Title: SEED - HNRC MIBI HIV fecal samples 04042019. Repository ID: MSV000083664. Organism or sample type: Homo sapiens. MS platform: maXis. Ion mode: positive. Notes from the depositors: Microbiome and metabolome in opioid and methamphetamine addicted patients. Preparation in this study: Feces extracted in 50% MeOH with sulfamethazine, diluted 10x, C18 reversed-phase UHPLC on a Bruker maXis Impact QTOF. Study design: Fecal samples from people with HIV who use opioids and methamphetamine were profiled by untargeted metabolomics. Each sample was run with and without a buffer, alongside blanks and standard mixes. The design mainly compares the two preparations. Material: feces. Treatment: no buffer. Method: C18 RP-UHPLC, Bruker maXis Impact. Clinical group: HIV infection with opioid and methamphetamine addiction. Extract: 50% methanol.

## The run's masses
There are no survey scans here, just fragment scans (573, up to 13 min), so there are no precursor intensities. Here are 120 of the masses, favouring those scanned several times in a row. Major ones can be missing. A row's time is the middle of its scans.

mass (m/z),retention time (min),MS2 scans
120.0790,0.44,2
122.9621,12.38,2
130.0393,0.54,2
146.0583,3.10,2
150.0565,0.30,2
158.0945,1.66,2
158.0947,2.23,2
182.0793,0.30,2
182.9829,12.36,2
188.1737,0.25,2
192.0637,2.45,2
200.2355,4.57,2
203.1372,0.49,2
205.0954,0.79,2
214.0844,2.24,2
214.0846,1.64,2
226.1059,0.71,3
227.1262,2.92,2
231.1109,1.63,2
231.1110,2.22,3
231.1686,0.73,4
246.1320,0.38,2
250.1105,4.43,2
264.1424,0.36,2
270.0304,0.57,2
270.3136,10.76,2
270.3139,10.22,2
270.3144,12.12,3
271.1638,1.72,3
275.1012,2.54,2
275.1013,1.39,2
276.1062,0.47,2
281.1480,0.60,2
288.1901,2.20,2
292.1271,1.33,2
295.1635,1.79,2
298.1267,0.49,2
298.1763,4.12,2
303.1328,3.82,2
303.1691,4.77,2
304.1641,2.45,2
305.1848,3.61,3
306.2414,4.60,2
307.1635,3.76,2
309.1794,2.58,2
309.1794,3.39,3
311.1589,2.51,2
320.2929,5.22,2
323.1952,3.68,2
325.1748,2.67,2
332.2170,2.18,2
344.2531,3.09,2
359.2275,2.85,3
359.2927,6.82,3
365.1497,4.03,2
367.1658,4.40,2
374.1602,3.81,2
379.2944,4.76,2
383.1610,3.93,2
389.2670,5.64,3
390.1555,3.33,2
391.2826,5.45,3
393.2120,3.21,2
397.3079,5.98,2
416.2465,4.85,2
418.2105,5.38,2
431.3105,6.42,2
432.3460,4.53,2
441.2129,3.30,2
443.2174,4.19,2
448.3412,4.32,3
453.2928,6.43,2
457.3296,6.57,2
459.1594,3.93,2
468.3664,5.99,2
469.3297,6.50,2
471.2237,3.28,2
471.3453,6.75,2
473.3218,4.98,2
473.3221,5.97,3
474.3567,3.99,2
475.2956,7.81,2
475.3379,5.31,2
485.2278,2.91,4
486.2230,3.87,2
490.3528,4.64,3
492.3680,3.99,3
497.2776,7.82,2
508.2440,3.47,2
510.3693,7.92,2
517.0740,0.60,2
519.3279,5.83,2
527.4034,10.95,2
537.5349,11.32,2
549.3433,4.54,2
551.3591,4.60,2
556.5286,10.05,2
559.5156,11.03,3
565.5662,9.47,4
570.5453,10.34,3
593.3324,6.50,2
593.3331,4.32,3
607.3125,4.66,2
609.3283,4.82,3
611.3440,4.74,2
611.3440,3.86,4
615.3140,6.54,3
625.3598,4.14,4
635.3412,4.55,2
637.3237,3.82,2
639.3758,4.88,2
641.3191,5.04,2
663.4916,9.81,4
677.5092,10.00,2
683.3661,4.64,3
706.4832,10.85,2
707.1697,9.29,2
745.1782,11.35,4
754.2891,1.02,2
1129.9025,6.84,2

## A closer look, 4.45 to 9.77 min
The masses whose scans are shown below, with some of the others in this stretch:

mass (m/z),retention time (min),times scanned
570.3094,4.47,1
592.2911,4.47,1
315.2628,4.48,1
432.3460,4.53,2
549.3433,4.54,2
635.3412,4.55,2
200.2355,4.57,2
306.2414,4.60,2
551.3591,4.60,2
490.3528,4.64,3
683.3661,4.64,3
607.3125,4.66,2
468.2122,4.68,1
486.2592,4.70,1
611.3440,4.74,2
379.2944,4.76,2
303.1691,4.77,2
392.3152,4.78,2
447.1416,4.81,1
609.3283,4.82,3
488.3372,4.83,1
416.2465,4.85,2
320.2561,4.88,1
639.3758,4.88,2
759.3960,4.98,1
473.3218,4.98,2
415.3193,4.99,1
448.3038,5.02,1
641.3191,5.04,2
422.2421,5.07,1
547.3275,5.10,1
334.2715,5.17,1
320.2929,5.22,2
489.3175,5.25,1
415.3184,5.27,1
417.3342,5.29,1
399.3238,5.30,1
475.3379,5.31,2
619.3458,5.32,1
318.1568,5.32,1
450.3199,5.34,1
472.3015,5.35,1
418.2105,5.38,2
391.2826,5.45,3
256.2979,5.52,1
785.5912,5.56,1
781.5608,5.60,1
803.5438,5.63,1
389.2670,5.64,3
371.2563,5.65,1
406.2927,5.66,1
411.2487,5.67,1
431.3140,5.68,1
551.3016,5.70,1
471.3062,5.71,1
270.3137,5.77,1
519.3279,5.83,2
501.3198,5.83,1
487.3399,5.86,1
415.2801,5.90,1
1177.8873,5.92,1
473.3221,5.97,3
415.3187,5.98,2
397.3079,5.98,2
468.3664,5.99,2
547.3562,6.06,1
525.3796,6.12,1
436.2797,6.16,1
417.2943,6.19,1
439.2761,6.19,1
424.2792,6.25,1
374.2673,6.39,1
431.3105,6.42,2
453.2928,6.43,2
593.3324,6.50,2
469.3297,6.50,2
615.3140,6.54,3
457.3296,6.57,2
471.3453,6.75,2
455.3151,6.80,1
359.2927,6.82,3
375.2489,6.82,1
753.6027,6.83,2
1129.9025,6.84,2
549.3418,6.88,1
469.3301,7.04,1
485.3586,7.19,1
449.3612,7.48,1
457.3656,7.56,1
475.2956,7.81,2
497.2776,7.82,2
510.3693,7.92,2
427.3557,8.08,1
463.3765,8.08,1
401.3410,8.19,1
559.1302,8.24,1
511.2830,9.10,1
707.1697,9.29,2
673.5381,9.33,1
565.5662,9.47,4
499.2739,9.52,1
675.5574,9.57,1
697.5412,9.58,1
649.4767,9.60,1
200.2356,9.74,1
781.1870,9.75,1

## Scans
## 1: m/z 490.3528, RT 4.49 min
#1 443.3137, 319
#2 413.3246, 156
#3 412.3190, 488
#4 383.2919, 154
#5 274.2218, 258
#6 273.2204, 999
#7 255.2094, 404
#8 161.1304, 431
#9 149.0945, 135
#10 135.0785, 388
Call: Composition C29H48NO5+; not identified further. A better scan would help confirm this.

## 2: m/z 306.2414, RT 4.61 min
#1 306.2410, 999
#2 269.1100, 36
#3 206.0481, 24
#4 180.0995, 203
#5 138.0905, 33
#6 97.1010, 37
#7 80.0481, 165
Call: Composition C19H32NO2+; not identified further. Confidence 0.97.
Annotated peaks:
  80.0481 = C5H6N+
  97.1010 = C7H13+
  138.0905 = C8H12NO+
  180.0995 = C10H14NO2+
  306.2410 = C19H32NO2+ (precursor)

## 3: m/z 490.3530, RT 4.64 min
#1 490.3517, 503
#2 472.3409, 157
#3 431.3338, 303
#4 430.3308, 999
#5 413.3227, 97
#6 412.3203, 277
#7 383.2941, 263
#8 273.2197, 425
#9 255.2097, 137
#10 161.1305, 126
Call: Mass differences fit H2O to 472.3409, C2H4O2 to 430.3308. Small ions: 161.1305 C12H17+.

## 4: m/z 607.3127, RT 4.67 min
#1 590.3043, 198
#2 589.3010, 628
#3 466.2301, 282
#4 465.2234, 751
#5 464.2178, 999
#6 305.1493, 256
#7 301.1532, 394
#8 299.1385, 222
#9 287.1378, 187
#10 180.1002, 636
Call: C33H43N4O7+; most likely C33H42N4O7 as [M+H]+. No structure assigned. Confidence 0.91. Class: Tetrapyrroles and derivatives.
Annotated peaks:
  180.1002 = C10H14NO2+
  299.1385 = C22H19O+
  301.1532 = C20H19N3+•
  305.1493 = C21H21O2+
  464.2178 = C31H30NO3+
  465.2234 = C28H33O6+

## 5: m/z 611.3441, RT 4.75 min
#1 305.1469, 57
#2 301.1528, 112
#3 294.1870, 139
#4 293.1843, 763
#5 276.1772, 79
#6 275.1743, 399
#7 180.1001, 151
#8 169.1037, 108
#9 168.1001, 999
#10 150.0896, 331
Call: Best ion formula, uncertain: C33H47N4O7+. Confidence 0.85. Class: Tetrapyrroles and derivatives.
Annotated peaks:
  150.0896 = C9H12NO+
  168.1001 = C9H14NO2+
  180.1001 = C10H14NO2+
  293.1843 = C16H25N2O3+
  301.1528 = C17H21N2O3+
  305.1469 = C16H21N2O4+

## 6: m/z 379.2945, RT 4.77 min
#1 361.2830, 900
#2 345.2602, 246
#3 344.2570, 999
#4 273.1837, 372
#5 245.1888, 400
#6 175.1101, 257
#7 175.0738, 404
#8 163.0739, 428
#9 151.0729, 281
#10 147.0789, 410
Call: Best ion formula, uncertain: C22H39N2O3+. Confidence 0.54.
Annotated peaks:
  147.0789 = C10H11O+
  151.0729 = C9H11O2+
  163.0739 = C10H11O2+
  175.0738 = C11H11O2+
  175.1101 = C12H15O+
  361.2830 = C22H37N2O2+ loss of H2O

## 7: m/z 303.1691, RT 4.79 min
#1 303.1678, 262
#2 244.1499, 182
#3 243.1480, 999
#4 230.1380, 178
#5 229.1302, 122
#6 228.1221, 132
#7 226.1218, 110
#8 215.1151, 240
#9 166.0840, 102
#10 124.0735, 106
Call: Composition C17H23N2O3+; not identified further.

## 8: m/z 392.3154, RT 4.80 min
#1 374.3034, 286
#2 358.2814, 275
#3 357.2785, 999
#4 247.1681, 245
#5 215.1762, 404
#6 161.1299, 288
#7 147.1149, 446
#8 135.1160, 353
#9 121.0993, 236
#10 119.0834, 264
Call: C24H42NO3+; most likely C24H41NO3 as [M+H]+. No structure assigned. Confidence 0.72. Class: Steroids and steroid derivatives. A better scan would help confirm this.
Annotated peaks:
  119.0834 = C9H11+
  121.0993 = C9H13+
  135.1160 = C10H15+
  147.1149 = C11H15+
  161.1299 = C12H17+
  215.1762 = C16H23+
Chance of each structure for C24H41NO3 [M+H]+:
  CC(CCC(=O)O)C1CCC2C3C(O)CC4CC(N)CCC4(C)C3CCC12C 0.11
  CC(CCC(=O)O)C1CCC2C3CCC4CC(N)CCC4(C)C3CC(O)C12C 0.07
  none of these 0.82

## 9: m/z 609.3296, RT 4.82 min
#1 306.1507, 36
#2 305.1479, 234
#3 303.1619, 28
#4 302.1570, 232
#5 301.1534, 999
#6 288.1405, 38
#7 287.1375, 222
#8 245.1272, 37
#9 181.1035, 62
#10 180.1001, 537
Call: Composition C33H45N4O7+; not identified further. Confidence 0.99. Class: Tetrapyrroles and derivatives.
Annotated peaks:
  180.1001 = C10H14NO2+
  287.1375 = C19H17N3+•

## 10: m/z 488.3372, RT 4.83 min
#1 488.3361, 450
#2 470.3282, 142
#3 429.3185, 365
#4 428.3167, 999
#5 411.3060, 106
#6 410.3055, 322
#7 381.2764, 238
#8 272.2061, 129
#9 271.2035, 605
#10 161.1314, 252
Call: C29H46NO5+; most likely C29H45NO5 as [M+H]+. No structure assigned.

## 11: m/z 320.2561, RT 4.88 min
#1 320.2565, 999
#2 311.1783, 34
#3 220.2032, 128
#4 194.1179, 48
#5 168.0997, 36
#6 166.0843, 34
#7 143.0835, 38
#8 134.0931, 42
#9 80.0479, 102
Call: Best ion formula, uncertain: C20H34NO2+. Confidence 0.85.
Annotated peaks:
  80.0479 = C5H6N+
  143.0835 = C11H11+
  166.0843 = C9H12NO2+
  168.0997 = C9H14NO2+
  220.2032 = C15H26N+
  320.2565 = C20H34NO2+ (precursor)

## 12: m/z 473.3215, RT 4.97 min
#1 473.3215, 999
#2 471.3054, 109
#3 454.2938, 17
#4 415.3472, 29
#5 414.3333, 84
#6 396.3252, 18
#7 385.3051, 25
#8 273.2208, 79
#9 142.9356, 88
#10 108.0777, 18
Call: Best ion formula, uncertain: C27H46NaO5+. Another ion of the same compound would help confirm this.

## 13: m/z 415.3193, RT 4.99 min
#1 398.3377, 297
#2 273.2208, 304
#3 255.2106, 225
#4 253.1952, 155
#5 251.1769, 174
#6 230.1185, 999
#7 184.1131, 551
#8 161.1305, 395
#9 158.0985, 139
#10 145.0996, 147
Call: Best ion formula, uncertain: C27H43O3+. Much of the strong signal is not assigned to this ion.

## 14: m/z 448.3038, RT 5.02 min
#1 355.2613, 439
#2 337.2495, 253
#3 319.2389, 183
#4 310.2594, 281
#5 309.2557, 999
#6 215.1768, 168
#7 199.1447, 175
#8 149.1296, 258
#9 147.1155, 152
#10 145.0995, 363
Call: Composition C26H42NO5+; not identified further. Confidence 1.00. Class: Steroids and steroid derivatives.
Annotated peaks:
  145.0995 = C11H13+
  147.1155 = C11H15+
  199.1447 = C15H19+
  215.1768 = C16H23+
  309.2557 = C23H33+
  319.2389 = C24H31+
  337.2495 = C24H33O+

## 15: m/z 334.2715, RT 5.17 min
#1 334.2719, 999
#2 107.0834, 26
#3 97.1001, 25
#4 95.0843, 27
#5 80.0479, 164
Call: Composition C21H36NO2+; not identified further. Confidence 0.98.
Annotated peaks:
  80.0479 = C5H6N+
  95.0843 = C7H11+
  97.1001 = C7H13+
  107.0834 = C8H11+
  334.2719 = C21H36NO2+ (precursor)

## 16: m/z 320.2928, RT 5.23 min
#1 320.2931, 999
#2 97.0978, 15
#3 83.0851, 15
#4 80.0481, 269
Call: Best ion formula, uncertain: C21H38NO+. Confidence 0.90. Class: Pyridines and derivatives.
Annotated peaks:
  80.0481 = C5H6N+
  83.0851 = C6H11+
  320.2931 = C21H38NO+ (precursor)
Chance of each structure for C21H38NO [M]+:
  16-pyridin-1-ium-1-ylhexadecan-1-ol, OCCCCCCCCCCCCCCCC[n+]1ccccc1 0.06
  1-pyridin-1-ium-1-ylhexadecan-3-ol, CCCCCCCCCCCCCC(O)CC[n+]1ccccc1 0.04
  none of these 0.90

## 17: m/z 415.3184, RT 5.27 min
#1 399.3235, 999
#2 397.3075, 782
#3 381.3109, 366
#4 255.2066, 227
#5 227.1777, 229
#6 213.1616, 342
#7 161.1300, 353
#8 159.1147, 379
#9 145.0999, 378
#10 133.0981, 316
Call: Composition C27H43O3+; not identified further. Confidence 1.00. Class: Steroids and steroid derivatives.
Annotated peaks:
  145.0999 = C11H13+
  159.1147 = C12H15+
  161.1300 = C12H17+
  213.1616 = C16H21+
  227.1777 = C17H23+
  255.2066 = C19H27+
  397.3075 = C27H41O2+ loss of H2O

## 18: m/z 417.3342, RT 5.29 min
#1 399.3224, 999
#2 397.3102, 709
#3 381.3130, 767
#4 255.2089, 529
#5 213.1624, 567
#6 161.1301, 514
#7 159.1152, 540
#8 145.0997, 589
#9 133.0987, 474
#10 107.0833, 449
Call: C27H45O3+; most likely C27H48O5 as [M+H-2H2O]+. No structure assigned. Confidence 0.87. Class: Steroids and steroid derivatives.
Annotated peaks:
  107.0833 = C8H11+
  133.0987 = C10H13+
  145.0997 = C11H13+
  159.1152 = C12H15+
  161.1301 = C12H17+
  213.1624 = C16H21+
  255.2089 = C19H27+
  381.3130 = C27H41O+ loss of 2 H2O
  399.3224 = C27H43O2+ loss of H2O
Chance of each structure for C27H48O5 [M+H-2H2O]+:
  CC(CO)CC(O)CC(C)C1CCC2C3C(O)CC4CC(O)CCC4(C)C3CC(O)C12C 0.06
  Latimerol, CC(CCCC(CO)CO)C1CCC2C3C(O)CC4CC(O)CCC4(C)C3CC(O)C12C 0.05
  5beta-Bufol, CC(CCCC(C)(O)CO)C1CCC2C3C(O)CC4CC(O)CCC4(C)C3CC(O)C12C 0.04
  none of these 0.85

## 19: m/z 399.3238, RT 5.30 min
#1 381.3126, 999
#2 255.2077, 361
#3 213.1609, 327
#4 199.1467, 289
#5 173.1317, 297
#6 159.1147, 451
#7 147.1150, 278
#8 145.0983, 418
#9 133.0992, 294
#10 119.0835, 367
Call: Composition C27H43O2+; not identified further. Confidence 1.00. Class: Steroids and steroid derivatives.
Annotated peaks:
  119.0835 = C9H11+
  133.0992 = C10H13+
  147.1150 = C11H15+
  159.1147 = C12H15+
  199.1467 = C15H19+
  213.1609 = C16H21+
  255.2077 = C19H27+
  381.3126 = C27H41O+ loss of H2O

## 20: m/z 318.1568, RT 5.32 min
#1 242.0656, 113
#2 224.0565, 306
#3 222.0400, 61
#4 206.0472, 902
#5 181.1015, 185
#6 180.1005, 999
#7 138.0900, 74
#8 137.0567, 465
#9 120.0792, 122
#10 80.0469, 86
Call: Small ions: 138.0900 C8H12NO+, 120.0792 C8H10N+.

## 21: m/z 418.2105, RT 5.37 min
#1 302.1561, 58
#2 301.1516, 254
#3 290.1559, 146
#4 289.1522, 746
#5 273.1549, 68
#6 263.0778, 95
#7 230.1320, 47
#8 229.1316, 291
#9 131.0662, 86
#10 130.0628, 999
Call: C25H28N3O3+; most likely C25H27N3O3 as [M+H]+. No structure assigned. Confidence 0.86.
Annotated peaks:
  130.0628 = C9H8N+
  229.1316 = C14H17N2O+
  263.0778 = C16H11N2O2+
  273.1549 = C16H21N2O2+
  289.1522 = C16H21N2O3+
  301.1516 = C17H21N2O3+

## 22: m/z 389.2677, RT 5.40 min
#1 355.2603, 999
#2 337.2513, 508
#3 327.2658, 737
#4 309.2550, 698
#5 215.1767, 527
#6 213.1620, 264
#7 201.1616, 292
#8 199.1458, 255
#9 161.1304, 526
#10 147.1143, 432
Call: Composition C24H37O4+; not identified further. Confidence 0.96. Class: Steroids and steroid derivatives.
Annotated peaks:
  147.1143 = C11H15+
  161.1304 = C12H17+
  199.1458 = C15H19+
  201.1616 = C15H21+
  213.1620 = C16H21+
  215.1767 = C16H23+
  309.2550 = C23H33+ loss of CH4O4
  327.2658 = C23H35O+ loss of CH2O3
Chance of each structure:
  3,12-Diketocholanic acid, CC(CCC(=O)O)C1CCC2C3CCC4CC(=O)CCC4(C)C3CC(=O)C12C as [M+H]+ 0.06
  3-alpha-7-beta-12-keto, CC(CCC(=O)O)C1CCC2C3C(O)CC4CC(O)CCC4(C)C3CC(=O)C12C as [M+H-H2O]+ 0.05
  none of these 0.89

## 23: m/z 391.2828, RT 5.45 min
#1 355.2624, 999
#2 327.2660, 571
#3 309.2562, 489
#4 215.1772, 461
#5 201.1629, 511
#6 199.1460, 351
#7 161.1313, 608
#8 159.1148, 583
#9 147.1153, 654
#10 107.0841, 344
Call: C24H39O4+; most likely C24H38O4 as [M+H]+. No structure assigned. Confidence 0.77. Class: Steroids and steroid derivatives.
Annotated peaks:
  107.0841 = C8H11+
  147.1153 = C11H15+
  159.1148 = C12H15+
  161.1313 = C12H17+
  199.1460 = C15H19+
  215.1772 = C16H23+
  327.2660 = C23H35O+ loss of CH2O2 + H2O
Chance of each structure:
  CC(CCC(=O)O)C1CCC2C3CC(=O)C4CC(O)CCC4(C)C3CCC12C as [M+H]+ 0.16
  3beta,7beta-Dihydroxychol-5-en-24-oic Acid, CC(CCC(=O)O)C1CCC2C3C(O)C=C4CC(O)CCC4(C)C3CCC12C as [M+H]+ 0.06
  Muricholic acid, CC(CCC(=O)O)C1CCC2C3C(O)C(O)C4CC(O)CCC4(C)C3CCC12C as [M+H-H2O]+ 0.04
  12alpha-hydroxy-3-oxo-5beta-cholan-24-oate, CC(CCC(=O)O)C1CCC2C3CCC4CC(=O)CCC4(C)C3CC(O)C12C as [M+H]+ 0.04
  none of these 0.70

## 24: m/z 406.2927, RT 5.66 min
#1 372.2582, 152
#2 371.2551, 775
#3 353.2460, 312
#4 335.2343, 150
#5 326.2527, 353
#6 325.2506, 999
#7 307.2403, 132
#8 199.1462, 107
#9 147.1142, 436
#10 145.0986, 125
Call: C24H40NO4+; most likely C24H36O4 as [M+NH4]+. No structure assigned. Confidence 0.96. Class: Steroids and steroid derivatives.
Annotated peaks:
  145.0986 = C11H13+
  147.1142 = C11H15+
  199.1462 = C15H19+
  307.2403 = C23H31+
  325.2506 = C23H33O+
  335.2343 = C24H31O+
  371.2551 = C24H35O3+ loss of H2O + NH3
Chance of each structure for C24H36O4 [M+NH4]+:
  3,12-Diketocholanic acid, CC(CCC(=O)O)C1CCC2C3CCC4CC(=O)CCC4(C)C3CC(=O)C12C 0.45
  3,7-Diketocholanic acid, CC(CCC(=O)O)C1CCC2C3C(=O)CC4CC(=O)CCC4(C)C3CCC12C 0.07
  none of these 0.48

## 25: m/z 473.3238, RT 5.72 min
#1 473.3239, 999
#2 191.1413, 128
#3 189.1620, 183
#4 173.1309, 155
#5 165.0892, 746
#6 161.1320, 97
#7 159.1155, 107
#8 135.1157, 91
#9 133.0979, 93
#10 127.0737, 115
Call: Composition C29H45O5+; not identified further. Confidence 0.97.
Annotated peaks:
  127.0737 = C7H11O2+
  135.1157 = C10H15+
  159.1155 = C12H15+
  165.0892 = C10H13O2+
  173.1309 = C13H17+
  189.1620 = C14H21+
  191.1413 = C13H19O+
  473.3239 = C29H45O5+ (precursor)
Chance of each structure for C29H44O5 [M+H]+:
  COc1cc(C)c(OC)c(CC=C(C)CC(=O)CC2(C)CCCC2(C)C(=O)CCC(C)(C)O)c1 0.16
  none of these 0.84

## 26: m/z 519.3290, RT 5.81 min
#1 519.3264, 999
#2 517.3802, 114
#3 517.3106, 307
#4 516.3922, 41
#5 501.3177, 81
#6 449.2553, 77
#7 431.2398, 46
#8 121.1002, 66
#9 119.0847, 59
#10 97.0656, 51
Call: Best ion formula, uncertain: C30H47O7+.

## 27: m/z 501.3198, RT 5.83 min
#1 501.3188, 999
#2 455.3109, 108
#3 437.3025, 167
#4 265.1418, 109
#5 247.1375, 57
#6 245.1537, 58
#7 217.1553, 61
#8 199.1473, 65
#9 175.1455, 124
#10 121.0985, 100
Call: Mass differences fit CH2O2 to 455.3109, CH2O2 + H2O to 437.3025. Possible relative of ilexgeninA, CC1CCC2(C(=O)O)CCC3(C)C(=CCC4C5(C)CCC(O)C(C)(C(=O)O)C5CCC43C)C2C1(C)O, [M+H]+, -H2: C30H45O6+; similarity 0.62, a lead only.

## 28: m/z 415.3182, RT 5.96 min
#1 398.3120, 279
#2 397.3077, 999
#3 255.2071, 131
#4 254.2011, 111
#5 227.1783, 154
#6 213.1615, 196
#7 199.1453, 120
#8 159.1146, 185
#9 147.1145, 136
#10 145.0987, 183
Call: Composition C27H43O3+; not identified further. Confidence 1.00. Class: Steroids and steroid derivatives.
Annotated peaks:
  145.0987 = C11H13+
  147.1145 = C11H15+
  159.1146 = C12H15+
  199.1453 = C15H19+
  213.1615 = C16H21+
  254.2011 = C19H26+•
  255.2071 = C19H27+
  397.3077 = C27H41O2+ loss of H2O

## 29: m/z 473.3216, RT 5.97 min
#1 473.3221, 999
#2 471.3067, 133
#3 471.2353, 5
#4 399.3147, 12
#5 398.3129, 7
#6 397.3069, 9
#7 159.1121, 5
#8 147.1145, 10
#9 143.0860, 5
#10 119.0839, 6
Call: Small ions: 147.1145 C11H15+. Ranked ion formulas (unconfirmed): C29H45O5+ 0.10.

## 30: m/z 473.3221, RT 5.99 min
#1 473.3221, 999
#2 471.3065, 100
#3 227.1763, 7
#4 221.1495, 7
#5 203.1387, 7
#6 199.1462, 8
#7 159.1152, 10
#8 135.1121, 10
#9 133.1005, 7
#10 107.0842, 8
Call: Small ions: 159.1152 C12H15+, 133.1005 C10H13+, 107.0842 C8H11+.

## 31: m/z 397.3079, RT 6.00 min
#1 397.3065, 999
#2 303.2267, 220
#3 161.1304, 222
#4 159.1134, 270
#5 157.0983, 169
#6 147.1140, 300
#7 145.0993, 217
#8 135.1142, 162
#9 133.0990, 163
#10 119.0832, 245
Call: Composition C27H41O2+; not identified further. Confidence 1.00. Class: Steroids and steroid derivatives.
Annotated peaks:
  119.0832 = C9H11+
  133.0990 = C10H13+
  135.1142 = C10H15+
  145.0993 = C11H13+
  157.0983 = C12H13+
  161.1304 = C12H17+
  303.2267 = C20H31O2+ loss of C7H10
  397.3065 = C27H41O2+ (precursor)
Chance of each structure:
  3beta,7alpha-Dihydroxy-5-cholestenoate, CC(CCCC(C)C1CCC2C3C(O)C=C4CC(O)CCC4(C)C3CCC12C)C(=O)O as [M+H-2H2O]+ 0.22
  CC(CCCC(C)C1CCC2C3C=CC4=CC(O)CCC4(C)C3CCC12C)C(=O)O as [M+H-H2O]+ 0.04
  3beta,4beta-dihydroxycholest-5-en-26-oate, CC(CCCC(C)C1CCC2C3CC=C4C(O)C(O)CCC4(C)C3CCC12C)C(=O)O as [M+H-2H2O]+ 0.04
  none of these 0.70

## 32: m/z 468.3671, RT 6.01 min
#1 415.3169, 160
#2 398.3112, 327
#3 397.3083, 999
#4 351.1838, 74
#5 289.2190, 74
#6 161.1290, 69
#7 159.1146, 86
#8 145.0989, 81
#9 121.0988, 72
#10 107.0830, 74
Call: Composition C27H50NO5+; not identified further. A better scan would help confirm this.

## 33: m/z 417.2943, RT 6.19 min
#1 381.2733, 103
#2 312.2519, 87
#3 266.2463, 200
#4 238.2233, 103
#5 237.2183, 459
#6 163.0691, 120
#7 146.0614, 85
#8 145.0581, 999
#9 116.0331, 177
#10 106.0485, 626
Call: C21H41N2O6+; most likely C21H40N2O6 as [M+H]+. No structure assigned. Confidence 0.97. Class: Carboxylic acids and derivatives.
Annotated peaks:
  106.0485 = C3H8NO3+
  116.0331 = C4H6NO3+
  145.0581 = C5H9N2O3+
  163.0691 = C5H11N2O4+
  237.2183 = C16H29O+
  266.2463 = C17H32NO+
Chance of each structure for C21H40N2O6 [M+H]+:
  CCCCCCCCCCCCCC(O)CC(=O)NCC(=O)NC(CO)C(=O)O (in silico) 0.15
  CC(C)CCCCCCCCCCC(O)CC(=O)NCC(=O)NC(CO)C(=O)O (in silico) 0.06
  none of these 0.79

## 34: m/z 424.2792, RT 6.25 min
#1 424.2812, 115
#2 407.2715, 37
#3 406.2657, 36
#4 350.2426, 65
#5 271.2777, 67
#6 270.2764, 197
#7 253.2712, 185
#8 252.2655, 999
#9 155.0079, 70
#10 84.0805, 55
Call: C20H43NO6P+; most likely C20H42NO6P as [M+H]+. No structure assigned. Confidence 0.90. Class: Glycerophospholipids.
Annotated peaks:
  84.0805 = C5H10N+
  155.0079 = C3H8O5P+
  252.2655 = C17H34N+
  270.2764 = C17H36NO+
  350.2426 = C17H37NO4P+ loss of C3H6O2
  424.2812 = C20H43NO6P+ (precursor)

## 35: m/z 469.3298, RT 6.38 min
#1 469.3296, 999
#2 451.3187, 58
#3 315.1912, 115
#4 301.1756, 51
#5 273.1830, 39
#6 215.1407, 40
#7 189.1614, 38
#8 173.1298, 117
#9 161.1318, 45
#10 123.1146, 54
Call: Small ions: 173.1298 C13H17+, 123.1146 C9H15+.

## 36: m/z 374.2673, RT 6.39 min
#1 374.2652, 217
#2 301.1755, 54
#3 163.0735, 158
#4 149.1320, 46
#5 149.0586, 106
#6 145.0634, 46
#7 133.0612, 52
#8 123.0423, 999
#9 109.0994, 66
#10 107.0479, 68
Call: Composition C23H36NO3+; not identified further. Confidence 1.00. Class: Phenols.
Annotated peaks:
  107.0479 = C7H7O+
  109.0994 = C8H13+
  123.0423 = C7H7O2+
  145.0634 = C10H9O+
  149.0586 = C9H9O2+
  163.0735 = C10H11O2+
  301.1755 = C19H25O3+ loss of C4H11N
  374.2652 = C23H36NO3+ (precursor)

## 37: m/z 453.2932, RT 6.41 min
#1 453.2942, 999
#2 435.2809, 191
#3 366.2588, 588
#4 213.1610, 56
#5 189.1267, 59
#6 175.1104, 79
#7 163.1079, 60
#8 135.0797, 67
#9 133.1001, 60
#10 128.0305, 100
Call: Mass differences fit H2O to 435.2809. Small ions: 135.0797 C9H11O+, 133.1001 C10H13+.

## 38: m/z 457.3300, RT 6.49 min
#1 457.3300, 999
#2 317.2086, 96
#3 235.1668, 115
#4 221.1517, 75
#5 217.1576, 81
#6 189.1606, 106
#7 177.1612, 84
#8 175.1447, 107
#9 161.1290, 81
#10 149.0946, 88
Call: Small ions: 149.0946 C10H13O+.

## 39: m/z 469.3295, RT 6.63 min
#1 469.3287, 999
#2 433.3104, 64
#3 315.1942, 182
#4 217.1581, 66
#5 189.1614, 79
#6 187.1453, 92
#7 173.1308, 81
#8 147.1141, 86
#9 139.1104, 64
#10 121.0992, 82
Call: Composition C30H45O4+; not identified further.

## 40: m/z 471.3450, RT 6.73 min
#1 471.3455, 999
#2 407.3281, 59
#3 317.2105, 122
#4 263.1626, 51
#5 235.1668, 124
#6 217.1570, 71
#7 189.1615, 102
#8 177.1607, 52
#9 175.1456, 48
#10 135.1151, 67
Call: [M+H]+ of Enoxolone (C30H46O4); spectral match. CC1(C(=O)O)CCC2(C)CCC3(C)C(=C2C1)CC(=O)C1C2(C)CCC(O)C(C)(C)C2CCC13C Could also be CC1(C(=O)O)CCC2(C)CCC3(C)C(=CC(=O)C4C5(C)CCC(O)C(C)(C)C5CCC43C)C2C1.
Annotated peaks:
  135.1151 = C10H15+
  175.1456 = C13H19+
  177.1607 = C13H21+
  189.1615 = C14H21+
  217.1570 = C15H21O+
  235.1668 = C15H23O2+
  263.1626 = C16H23O3+
  407.3281 = C29H43O+ loss of CH2O2 + H2O
  471.3455 = C30H47O4+ (precursor)

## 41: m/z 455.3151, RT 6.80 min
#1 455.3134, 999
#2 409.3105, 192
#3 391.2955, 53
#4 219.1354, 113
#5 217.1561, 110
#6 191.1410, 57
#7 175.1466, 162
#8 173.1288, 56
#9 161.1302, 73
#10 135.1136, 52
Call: Best ion formula, uncertain: C29H43O4+.

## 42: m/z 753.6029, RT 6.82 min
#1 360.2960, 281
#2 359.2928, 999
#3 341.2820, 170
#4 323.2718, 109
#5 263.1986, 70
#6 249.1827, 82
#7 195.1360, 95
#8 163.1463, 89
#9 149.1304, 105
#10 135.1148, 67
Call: Composition C48H81O6+; not identified further.

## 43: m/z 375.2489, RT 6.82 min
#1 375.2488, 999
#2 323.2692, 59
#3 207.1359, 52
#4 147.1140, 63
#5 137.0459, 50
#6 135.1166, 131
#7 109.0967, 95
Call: Best ion formula, uncertain: C21H36NaO4+.

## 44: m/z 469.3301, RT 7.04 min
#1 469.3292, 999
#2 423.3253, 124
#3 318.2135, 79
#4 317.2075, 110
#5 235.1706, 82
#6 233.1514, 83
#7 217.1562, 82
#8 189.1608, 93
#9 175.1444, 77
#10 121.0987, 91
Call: Composition C30H45O4+; not identified further. Confidence 1.00. Class: Prenol lipids.
Annotated peaks:
  121.0987 = C9H13+
  189.1608 = C14H21+
  217.1562 = C15H21O+
  233.1514 = C15H21O2+
  317.2075 = C20H29O3+
  318.2135 = C20H30O3+•
  469.3292 = C30H45O4+ (precursor)

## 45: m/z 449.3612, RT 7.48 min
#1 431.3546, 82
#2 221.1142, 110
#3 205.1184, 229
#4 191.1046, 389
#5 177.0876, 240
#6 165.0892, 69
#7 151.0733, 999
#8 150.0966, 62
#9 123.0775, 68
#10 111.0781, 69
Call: Best ion formula, uncertain: C28H49O4+. Another ion of the same compound would help confirm this. Confidence 0.75.
Annotated peaks:
  151.0733 = C9H11O2+
  165.0892 = C10H13O2+
  191.1046 = C12H15O2+
  221.1142 = C13H17O3+

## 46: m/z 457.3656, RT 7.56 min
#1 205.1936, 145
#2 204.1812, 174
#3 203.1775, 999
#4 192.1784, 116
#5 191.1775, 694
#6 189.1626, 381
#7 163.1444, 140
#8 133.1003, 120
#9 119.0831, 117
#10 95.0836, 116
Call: [M+H]+ of C30H48O3; a weak lead is Oleanolic acid, CC1(C)CCC2(C(=O)O)CCC3(C)C(=CCC4C5(C)CCC(O)C(C)(C)C5CCC43C)C2C1 or something close to it. Confidence 0.69. Class: Prenol lipids.
Annotated peaks:
  95.0836 = C7H11+
  119.0831 = C9H11+
  133.1003 = C10H13+
  189.1626 = C14H21+
  191.1775 = C14H23+
  203.1775 = C15H23+
  205.1936 = C15H25+
Chance of each structure for C30H48O3 [M+H]+:
  Oleanolic acid, CC1(C)CCC2(C(=O)O)CCC3(C)C(=CCC4C5(C)CCC(O)C(C)(C)C5CCC43C)C2C1 0.21
  Ursolic acid, CC1CCC2(C(=O)O)CCC3(C)C(=CCC4C5(C)CCC(O)C(C)(C)C5CCC43C)C2C1C 0.12
  Katonic acid, CC1(C(=O)O)CCC2(C)CCC3(C)C(=CCC4C5(C)CCC(O)C(C)(C)C5CCC43C)C2C1 0.07
  Ursolic acid (Malol), CC1CC(C(=O)O)C2CCC3(C)C(=CCC4C5(C)CCC(O)C(C)(C)C5CCC43C)C2C1C 0.05
  Oleanolic Acid (Caryophyllin), CC1(C)CC(C(=O)O)C2CCC3(C)C(=CCC4C5(C)CCC(O)C(C)(C)C5CCC43C)C2C1 0.05
  none of these 0.50

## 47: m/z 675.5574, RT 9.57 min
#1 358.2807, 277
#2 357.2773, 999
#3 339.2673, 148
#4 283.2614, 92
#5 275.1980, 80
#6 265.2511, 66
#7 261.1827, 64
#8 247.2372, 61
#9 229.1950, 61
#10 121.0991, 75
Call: Composition C42H75O6+; not identified further.

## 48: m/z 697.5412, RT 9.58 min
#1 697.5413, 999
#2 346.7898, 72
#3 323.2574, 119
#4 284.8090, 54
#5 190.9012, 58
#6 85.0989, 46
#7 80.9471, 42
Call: Likely inorganic or metal-containing ion. Confidence 0.80.

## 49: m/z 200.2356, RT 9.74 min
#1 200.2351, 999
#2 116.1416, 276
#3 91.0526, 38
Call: Composition C13H30N+; not identified further. Confidence 1.00. Class: Organonitrogen compounds.
Annotated peaks:
  116.1416 = C7H18N+ loss of C6H12
  200.2351 = C13H30N+ (precursor)

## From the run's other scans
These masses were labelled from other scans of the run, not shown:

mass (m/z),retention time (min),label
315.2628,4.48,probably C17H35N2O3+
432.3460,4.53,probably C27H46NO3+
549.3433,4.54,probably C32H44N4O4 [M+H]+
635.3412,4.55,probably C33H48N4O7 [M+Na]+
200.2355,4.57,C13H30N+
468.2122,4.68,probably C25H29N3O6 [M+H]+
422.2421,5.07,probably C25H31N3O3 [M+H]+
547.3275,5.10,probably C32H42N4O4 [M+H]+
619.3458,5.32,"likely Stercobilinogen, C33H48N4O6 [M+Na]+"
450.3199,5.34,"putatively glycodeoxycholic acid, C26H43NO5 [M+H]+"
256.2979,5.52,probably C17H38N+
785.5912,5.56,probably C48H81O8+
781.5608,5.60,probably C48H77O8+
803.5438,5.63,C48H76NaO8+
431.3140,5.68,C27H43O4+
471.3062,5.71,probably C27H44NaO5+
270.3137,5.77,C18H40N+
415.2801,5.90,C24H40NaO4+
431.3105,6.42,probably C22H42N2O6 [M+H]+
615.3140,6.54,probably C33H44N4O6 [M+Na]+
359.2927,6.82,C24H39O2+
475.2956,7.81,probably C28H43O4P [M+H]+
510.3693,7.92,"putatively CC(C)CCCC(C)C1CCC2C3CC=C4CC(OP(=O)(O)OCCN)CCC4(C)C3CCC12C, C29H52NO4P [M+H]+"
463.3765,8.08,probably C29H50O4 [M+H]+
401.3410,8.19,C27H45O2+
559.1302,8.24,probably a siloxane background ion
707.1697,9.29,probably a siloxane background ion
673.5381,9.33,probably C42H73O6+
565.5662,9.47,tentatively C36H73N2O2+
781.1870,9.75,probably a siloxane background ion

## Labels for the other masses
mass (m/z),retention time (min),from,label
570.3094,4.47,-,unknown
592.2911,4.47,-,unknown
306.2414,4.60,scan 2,C19H32NO2+
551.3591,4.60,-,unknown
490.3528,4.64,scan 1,probably C29H48NO5+
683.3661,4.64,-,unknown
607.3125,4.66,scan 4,probably C33H42N4O7 [M+H]+
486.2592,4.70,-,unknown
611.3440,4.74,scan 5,tentatively C33H47N4O7+
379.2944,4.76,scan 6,tentatively C22H39N2O3+
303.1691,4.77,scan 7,probably C17H23N2O3+
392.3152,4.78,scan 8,probably C24H41NO3 [M+H]+
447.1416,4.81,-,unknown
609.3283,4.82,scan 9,C33H45N4O7+
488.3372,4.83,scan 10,probably C29H45NO5 [M+H]+
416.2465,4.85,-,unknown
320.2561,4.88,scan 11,tentatively C20H34NO2+
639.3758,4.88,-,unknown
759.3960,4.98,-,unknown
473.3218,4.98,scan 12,tentatively C27H46NaO5+
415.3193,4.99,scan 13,tentatively C27H43O3+ (the spectrum may be mixed)
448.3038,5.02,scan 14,C26H42NO5+
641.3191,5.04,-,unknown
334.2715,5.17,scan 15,C21H36NO2+
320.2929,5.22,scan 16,tentatively C21H38NO+
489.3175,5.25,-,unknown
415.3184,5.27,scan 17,C27H43O3+
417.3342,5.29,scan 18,probably C27H48O5 [M+H-2H2O]+
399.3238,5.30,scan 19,C27H43O2+
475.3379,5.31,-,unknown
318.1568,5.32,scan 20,unknown
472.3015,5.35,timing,probably [M+Na]+ of the molecule that gives 450.3199 (putatively glycodeoxycholic acid)
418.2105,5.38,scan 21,probably C25H27N3O3 [M+H]+
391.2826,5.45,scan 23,probably C24H38O4 [M+H]+
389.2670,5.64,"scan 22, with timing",probably [M+H]+ of the molecule that gives 406.2927 (C24H36O4)
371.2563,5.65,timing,probably [M+H-H2O]+ of the molecule that gives 406.2927 (C24H36O4)
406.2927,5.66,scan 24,probably C24H36O4 [M+NH4]+
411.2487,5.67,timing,probably [M+Na]+ of the molecule that gives 406.2927 (C24H36O4)
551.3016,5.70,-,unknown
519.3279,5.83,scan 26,tentatively C30H47O7+
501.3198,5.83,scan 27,unknown
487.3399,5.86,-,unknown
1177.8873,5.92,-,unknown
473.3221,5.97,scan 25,C29H45O5+
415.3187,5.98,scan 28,C27H43O3+
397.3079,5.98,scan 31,C27H41O2+
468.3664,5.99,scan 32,probably C27H50NO5+
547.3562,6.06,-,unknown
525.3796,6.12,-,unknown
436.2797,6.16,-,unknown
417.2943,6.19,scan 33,probably C21H40N2O6 [M+H]+
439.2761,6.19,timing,probably [M+Na]+ of the molecule that gives 417.2943 (C21H40N2O6)
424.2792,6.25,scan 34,probably C20H42NO6P [M+H]+
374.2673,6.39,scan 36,C23H36NO3+
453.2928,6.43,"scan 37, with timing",probably [M+Na]+ of the molecule that gives 431.3105 (C22H42N2O6)
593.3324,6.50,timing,probably [M+H]+ of the molecule that gives 615.3140 (C33H44N4O6)
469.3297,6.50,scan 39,probably C30H45O4+
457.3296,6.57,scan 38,unknown
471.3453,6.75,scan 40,"putatively Enoxolone or an isomer, C30H46O4 [M+H]+"
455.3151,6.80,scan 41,tentatively C29H43O4+
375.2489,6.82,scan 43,tentatively C21H36NaO4+
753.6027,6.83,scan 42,probably C48H81O6+
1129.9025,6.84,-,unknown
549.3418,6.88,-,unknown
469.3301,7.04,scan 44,C30H45O4+
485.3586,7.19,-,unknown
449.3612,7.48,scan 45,tentatively C28H49O4+
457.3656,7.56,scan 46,"tentatively Oleanolic acid or an isomer, C30H48O3 [M+H]+"
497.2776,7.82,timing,probably [M+Na]+ of the molecule that gives 475.2956 (C28H43O4P)
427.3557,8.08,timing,probably [M+H-2H2O]+ of the molecule that gives 463.3765 (C29H50O4)
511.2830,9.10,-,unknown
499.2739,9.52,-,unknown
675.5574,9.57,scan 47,probably C42H75O6+
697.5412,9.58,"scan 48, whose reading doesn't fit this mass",unknown
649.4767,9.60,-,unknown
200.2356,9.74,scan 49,C13H30N+

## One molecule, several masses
- At 5.34 min, 2 masses probably come from one molecule, putatively glycodeoxycholic acid (C26H43NO5): 450.3199 [M+H]+ and 472.3015 [M+Na]+.
- At 5.66 min, 4 masses probably come from one molecule, C24H36O4: 406.2927 [M+NH4]+, 389.2670 [M+H]+, 411.2487 [M+Na]+ and 371.2563 [M+H-H2O]+.
- At 6.19 min, 2 masses probably come from one molecule, C21H40N2O6: 417.2943 [M+H]+ and 439.2761 [M+Na]+.
- At 6.42 min, 2 masses probably come from one molecule, C22H42N2O6: 431.3105 [M+H]+ and 453.2928 [M+Na]+.
- At 6.54 min, 2 masses probably come from one molecule, C33H44N4O6: 615.3140 [M+Na]+ and 593.3324 [M+H]+.
- At 7.81 min, 2 masses probably come from one molecule, C28H43O4P: 475.2956 [M+H]+ and 497.2776 [M+Na]+.
- At 8.08 min, 2 masses probably come from one molecule, C29H50O4: 463.3765 [M+H]+ and 427.3557 [M+H-2H2O]+.